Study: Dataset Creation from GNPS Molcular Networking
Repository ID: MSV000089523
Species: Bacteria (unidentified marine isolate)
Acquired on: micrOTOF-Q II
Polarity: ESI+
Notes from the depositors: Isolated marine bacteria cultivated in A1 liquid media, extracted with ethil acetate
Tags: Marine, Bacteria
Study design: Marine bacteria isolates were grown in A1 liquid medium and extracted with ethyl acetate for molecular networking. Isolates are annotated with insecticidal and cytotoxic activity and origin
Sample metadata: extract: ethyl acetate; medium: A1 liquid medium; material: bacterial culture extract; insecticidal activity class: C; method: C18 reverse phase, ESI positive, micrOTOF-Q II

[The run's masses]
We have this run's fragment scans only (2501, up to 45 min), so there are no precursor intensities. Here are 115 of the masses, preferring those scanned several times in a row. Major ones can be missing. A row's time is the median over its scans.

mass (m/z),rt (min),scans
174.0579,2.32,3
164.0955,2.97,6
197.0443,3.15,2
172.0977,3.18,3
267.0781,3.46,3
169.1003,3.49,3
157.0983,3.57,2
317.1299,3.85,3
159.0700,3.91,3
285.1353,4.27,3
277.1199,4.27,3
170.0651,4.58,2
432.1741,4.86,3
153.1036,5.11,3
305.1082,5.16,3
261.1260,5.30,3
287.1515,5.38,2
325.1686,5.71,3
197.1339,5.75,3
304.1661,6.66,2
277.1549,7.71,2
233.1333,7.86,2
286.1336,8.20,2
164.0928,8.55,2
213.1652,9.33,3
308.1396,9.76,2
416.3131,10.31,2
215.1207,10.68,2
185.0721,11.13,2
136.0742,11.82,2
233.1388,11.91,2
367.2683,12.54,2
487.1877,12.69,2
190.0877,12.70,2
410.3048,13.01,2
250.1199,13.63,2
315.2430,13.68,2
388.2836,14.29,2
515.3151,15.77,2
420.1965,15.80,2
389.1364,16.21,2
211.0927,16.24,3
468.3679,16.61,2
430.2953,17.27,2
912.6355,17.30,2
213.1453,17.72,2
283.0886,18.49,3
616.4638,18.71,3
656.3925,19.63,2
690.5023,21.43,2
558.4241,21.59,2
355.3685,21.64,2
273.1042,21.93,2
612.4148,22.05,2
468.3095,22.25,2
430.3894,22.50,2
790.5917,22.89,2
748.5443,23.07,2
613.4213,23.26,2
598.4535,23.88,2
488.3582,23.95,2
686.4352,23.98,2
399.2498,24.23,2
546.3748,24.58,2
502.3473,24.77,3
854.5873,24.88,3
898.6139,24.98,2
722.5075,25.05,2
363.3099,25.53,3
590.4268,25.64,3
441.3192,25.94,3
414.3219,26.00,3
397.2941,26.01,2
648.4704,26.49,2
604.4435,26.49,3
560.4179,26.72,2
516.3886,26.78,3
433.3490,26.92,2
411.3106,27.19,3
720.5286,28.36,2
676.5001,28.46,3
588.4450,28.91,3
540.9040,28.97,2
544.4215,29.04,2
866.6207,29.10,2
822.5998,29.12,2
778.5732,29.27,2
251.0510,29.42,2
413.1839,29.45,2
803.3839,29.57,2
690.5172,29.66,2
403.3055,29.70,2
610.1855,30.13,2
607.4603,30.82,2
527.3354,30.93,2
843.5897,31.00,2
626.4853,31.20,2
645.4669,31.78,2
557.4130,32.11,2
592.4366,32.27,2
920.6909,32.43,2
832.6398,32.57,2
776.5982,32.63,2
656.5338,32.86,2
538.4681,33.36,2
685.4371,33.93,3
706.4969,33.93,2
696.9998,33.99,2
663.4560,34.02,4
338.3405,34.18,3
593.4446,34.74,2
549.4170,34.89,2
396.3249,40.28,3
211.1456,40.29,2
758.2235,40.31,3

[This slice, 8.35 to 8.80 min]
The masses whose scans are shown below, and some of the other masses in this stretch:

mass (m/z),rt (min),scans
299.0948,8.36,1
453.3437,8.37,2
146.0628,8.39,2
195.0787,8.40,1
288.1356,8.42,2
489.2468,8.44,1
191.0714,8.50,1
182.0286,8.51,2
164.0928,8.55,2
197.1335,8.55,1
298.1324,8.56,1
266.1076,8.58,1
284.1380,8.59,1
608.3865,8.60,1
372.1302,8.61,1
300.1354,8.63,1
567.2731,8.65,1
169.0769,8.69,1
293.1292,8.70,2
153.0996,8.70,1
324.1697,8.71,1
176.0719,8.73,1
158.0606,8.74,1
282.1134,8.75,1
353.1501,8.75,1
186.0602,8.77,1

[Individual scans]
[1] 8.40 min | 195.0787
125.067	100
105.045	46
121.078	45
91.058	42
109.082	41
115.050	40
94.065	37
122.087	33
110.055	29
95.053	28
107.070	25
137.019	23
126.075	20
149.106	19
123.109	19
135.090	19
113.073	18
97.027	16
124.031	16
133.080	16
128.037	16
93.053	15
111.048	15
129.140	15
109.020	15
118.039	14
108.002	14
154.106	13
Neutral losses: C2H2O3 to 121.078. By mass alone: 107.070 C4H11O3+, 93.053 C3H9O3+.

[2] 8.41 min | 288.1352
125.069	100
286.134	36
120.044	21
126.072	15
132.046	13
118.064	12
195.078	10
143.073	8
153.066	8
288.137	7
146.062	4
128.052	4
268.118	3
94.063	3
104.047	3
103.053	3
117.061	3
Ion formula probably C15H18N3O3+. Confidence 0.80.
Peak assignments:
  118.064: C8H8N+
  120.044: C7H6NO+
  125.069: C6H9N2O+
  153.066: C7H9N2O2+

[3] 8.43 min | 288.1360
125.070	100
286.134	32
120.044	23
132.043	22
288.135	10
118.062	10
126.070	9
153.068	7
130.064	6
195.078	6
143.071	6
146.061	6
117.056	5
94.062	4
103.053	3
Ion formula probably C15H18N3O3+. Confidence 0.80.
Peak assignments:
  117.056: C5H9O3+
  118.062: C3H8N3O2+
  120.044: C7H6NO+
  125.070: C6H9N2O+
  130.064: C9H8N+
  132.043: C8H6NO+
  143.071: C7H11O3+
  153.068: C12H9+
  195.078: C14H11O+ (CH7N3O2 lost)
  288.135: precursor

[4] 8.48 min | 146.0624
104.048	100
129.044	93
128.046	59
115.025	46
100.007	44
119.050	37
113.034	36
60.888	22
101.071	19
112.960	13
Neutral losses: HCN to 119.050.

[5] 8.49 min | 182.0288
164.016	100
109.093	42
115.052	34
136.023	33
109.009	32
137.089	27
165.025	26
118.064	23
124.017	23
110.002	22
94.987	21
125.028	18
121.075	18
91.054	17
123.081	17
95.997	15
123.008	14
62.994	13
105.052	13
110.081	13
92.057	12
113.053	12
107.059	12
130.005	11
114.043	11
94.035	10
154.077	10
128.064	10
Neutral losses: H2O to 164.016, CH2O2 to 136.023.

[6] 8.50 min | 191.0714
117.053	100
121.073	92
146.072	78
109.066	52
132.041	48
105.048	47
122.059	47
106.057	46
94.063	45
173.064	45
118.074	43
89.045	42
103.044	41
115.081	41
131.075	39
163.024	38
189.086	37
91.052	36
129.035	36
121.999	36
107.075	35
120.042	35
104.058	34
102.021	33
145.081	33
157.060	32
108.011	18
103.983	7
By mass alone: 117.053 C5H9O3+, 109.066 C7H9O+.

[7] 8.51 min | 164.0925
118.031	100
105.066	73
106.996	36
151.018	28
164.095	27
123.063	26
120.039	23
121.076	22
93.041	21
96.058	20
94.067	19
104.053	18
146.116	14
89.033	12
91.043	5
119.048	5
Ion formula probably C7H10N5+. A better scan would help confirm this. Much of the strong signal is not assigned to this ion.

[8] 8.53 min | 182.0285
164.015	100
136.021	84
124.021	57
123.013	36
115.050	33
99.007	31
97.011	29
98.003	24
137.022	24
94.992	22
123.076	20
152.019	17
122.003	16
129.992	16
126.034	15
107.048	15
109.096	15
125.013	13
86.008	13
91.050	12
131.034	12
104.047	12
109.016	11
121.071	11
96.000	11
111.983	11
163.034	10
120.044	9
Candidate ion formulas, none certain: C8H8NO2S+ 0.31. Neutral losses: CH2O2 to 136.021.

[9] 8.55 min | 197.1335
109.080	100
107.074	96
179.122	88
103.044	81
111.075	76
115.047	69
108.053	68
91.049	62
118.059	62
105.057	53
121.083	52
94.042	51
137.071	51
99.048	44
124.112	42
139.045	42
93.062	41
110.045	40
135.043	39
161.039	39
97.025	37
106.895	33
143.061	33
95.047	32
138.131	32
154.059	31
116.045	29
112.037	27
Neutral losses: H2O to 179.122.

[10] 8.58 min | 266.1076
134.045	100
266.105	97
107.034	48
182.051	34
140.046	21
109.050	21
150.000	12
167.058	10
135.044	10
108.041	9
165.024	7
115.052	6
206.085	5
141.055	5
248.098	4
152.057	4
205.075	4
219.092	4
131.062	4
Ion formula probably C11H16N5OS+. Confidence 0.70.
Structure candidates for C11H15N5OS [M+H]+, most likely first:
  35% CSc1nc(NCC=C(C)CO)c2[nH]cnc2n1
  4% CSc1nc(NC(O)C=C(C)C)c2[nH]cnc2n1
  61% something else
Peak assignments:
  107.034: C4H3N4+
  109.050: C4H5N4+
  134.045: C5H4N5+
  150.000: C7H4NOS+
  152.057: C5H6N5O+
  266.105: precursor

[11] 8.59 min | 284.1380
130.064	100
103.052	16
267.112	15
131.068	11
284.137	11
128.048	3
Level 3: C16H17N3O2 | [M+H]+ | cyclo(L-Trp-L-Pro) or isomer | O=C1NC(Cc2c[nH]c3ccccc23)C(=O)N2CCCC12.
Peak assignments:
  103.052: C8H7+
  130.064: C9H8N+

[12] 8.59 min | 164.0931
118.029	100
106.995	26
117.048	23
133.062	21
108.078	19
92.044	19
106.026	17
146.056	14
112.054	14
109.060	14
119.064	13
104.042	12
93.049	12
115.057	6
Ion formula probably C7H10N5+. A better scan would help confirm this. Much of the strong signal is not assigned to this ion.

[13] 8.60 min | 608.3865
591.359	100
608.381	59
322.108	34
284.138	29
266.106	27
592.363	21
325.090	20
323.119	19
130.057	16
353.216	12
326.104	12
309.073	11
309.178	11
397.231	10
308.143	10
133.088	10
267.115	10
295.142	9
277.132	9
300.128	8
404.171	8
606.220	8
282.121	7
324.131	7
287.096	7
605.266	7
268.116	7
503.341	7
Tentatively HO-PEG13-OH, OCCOCCOCCOCCOCCOCCOCCOCCOCCOCCOCCOCCOCCO (C26H54O14, [M+NH4]+). A better scan would help confirm this. Confidence 0.69.
Structure candidates for C26H54O14 [M+NH4]+, most likely first:
  69% HO-PEG13-OH, OCCOCCOCCOCCOCCOCCOCCOCCOCCOCCOCCOCCOCCO
  31% something else
Peak assignments:
  267.115: C21H15+
  268.116: C13H18NO5+
  287.096: C9H19O10+
  300.128: C10H22NO9+
  324.131: C12H22NO9+
  591.359: C26H55O14+ (NH3 lost)
  608.381: precursor

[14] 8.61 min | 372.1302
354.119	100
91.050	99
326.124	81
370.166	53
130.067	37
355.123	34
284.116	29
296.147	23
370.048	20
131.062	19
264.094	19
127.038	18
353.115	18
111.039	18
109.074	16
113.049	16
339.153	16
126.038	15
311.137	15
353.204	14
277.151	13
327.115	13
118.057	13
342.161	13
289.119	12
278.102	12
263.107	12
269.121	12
Neutral losses: H2O to 354.119, CH2O2 to 326.124.

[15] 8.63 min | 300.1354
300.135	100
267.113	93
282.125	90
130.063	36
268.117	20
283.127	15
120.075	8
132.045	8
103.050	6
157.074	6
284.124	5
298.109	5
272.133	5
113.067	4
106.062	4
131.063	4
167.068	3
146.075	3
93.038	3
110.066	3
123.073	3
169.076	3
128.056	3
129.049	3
Likely formula C16H17N3O3 ([M+H]+, ion C16H18N3O3+).

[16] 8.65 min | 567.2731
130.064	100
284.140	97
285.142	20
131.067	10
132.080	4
Elutes with scan 11, and the two masses fit one molecule, C16H17N3O2, as [M+H]+ there and [2M+H]+ here. The ion is then C32H35N6O4+.
Peak assignments:
  130.064: C9H8N+
  132.080: C9H10N+

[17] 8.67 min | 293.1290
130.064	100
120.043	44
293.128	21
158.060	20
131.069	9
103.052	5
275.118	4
Likely formula C18H16N2O2 ([M+H]+, ion C18H17N2O2+). Confidence 0.98.
Peak assignments:
  103.052: C3H7N2O2+
  120.043: C7H6NO+
  130.064: C9H8N+
  158.060: C10H8NO+
  275.118: C18H15N2O+ (H2O lost)
  293.128: precursor

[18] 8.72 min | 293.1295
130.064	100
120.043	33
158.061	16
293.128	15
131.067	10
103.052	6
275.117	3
Likely formula C18H16N2O2 ([M+H]+, ion C18H17N2O2+). Confidence 0.98.
Peak assignments:
  103.052: C8H7+
  120.043: C7H6NO+
  130.064: C9H8N+
  158.061: C10H8NO+
  293.128: precursor

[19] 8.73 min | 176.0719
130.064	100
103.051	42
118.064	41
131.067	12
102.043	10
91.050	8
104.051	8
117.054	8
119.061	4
Likely formula C10H9NO2 ([M+H]+, ion C10H10NO2+). A better scan would help confirm this. Confidence 0.88.
Peak assignments:
  118.064: C8H8N+ (C2H2O2 lost)
  130.064: C9H8N+ (CH2O2 lost)

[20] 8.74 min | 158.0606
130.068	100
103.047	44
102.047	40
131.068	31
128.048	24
Ion formula probably C10H8NO+. This ion alone may not settle the call.

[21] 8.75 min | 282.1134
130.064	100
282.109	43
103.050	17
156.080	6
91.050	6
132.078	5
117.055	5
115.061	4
Ion formula probably C17H16NO3+. Confidence 0.63.
Peak assignments:
  117.055: C5H9O3+
  130.064: C9H8N+
  156.080: C11H10N+
  282.109: precursor

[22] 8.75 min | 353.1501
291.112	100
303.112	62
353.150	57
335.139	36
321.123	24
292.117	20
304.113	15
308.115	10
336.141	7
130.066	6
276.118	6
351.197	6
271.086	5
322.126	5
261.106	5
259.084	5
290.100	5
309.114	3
Likely formula C20H20N2O4 ([M+H]+, ion C20H21N2O4+). Confidence 0.96.
Peak assignments:
  130.066: C9H8N+
  259.084: C17H11N2O+
  271.086: C18H11N2O+
  291.112: C18H15N2O2+ (C2H6O2 lost)
  303.112: C19H15N2O2+
  321.123: C19H17N2O3+ (CH4O lost)
  335.139: C20H19N2O3+ (H2O lost)
  353.150: precursor

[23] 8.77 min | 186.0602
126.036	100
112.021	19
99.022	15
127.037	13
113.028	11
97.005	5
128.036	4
Likely formula C8H11NO2S ([M+H]+, ion C8H12NO2S+). Confidence 0.85.
Structure candidates for C8H11NO2S [M+H]+, most likely first:
  49% CC(=O)OCCc1scnc1C
  51% something else
Peak assignments:
  112.021: C5H6NS+ (C3H6O2 lost)
  126.036: C6H8NS+ (C2H4O2 lost)

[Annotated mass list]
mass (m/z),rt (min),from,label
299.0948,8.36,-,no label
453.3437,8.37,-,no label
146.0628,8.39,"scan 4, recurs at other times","no label (perhaps background, or a peak's tail)"
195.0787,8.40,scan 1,no label
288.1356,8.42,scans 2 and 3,tentatively C15H18N3O3+
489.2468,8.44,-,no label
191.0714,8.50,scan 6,no label
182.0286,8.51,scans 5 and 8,no label
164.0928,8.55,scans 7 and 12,tentatively C7H10N5+ (the spectrum may be mixed)
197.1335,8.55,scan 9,no label
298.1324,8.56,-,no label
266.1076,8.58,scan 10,tentatively C11H16N5OS+
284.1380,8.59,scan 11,"tentatively cyclo(L-Trp-L-Pro) or an isomer, C16H17N3O2 [M+H]+"
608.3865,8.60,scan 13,"tentatively HO-PEG13-OH, C26H54O14 [M+NH4]+, usually a lab contaminant"
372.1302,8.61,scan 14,no label
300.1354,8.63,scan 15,probably C16H17N3O3 [M+H]+
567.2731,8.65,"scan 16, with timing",probably [2M+H]+ of the molecule that gives 284.1380 (tentatively cyclo(L-Trp-L-Pro) or an isomer)
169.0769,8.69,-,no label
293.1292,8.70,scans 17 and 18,probably C18H16N2O2 [M+H]+
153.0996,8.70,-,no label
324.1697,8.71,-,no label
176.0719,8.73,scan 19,probably C10H9NO2 [M+H]+
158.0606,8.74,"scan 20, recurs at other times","tentatively C10H8NO+ (perhaps background, or a peak's tail)"
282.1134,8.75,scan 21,tentatively C17H16NO3+
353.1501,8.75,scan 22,probably C20H20N2O4 [M+H]+
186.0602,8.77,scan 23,probably C8H11NO2S [M+H]+

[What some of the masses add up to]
- At 8.59 min, 2 masses probably come from one molecule, tentatively cyclo(L-Trp-L-Pro) or an isomer (C16H17N3O2): 284.1380 [M+H]+ and 567.2731 [2M+H]+.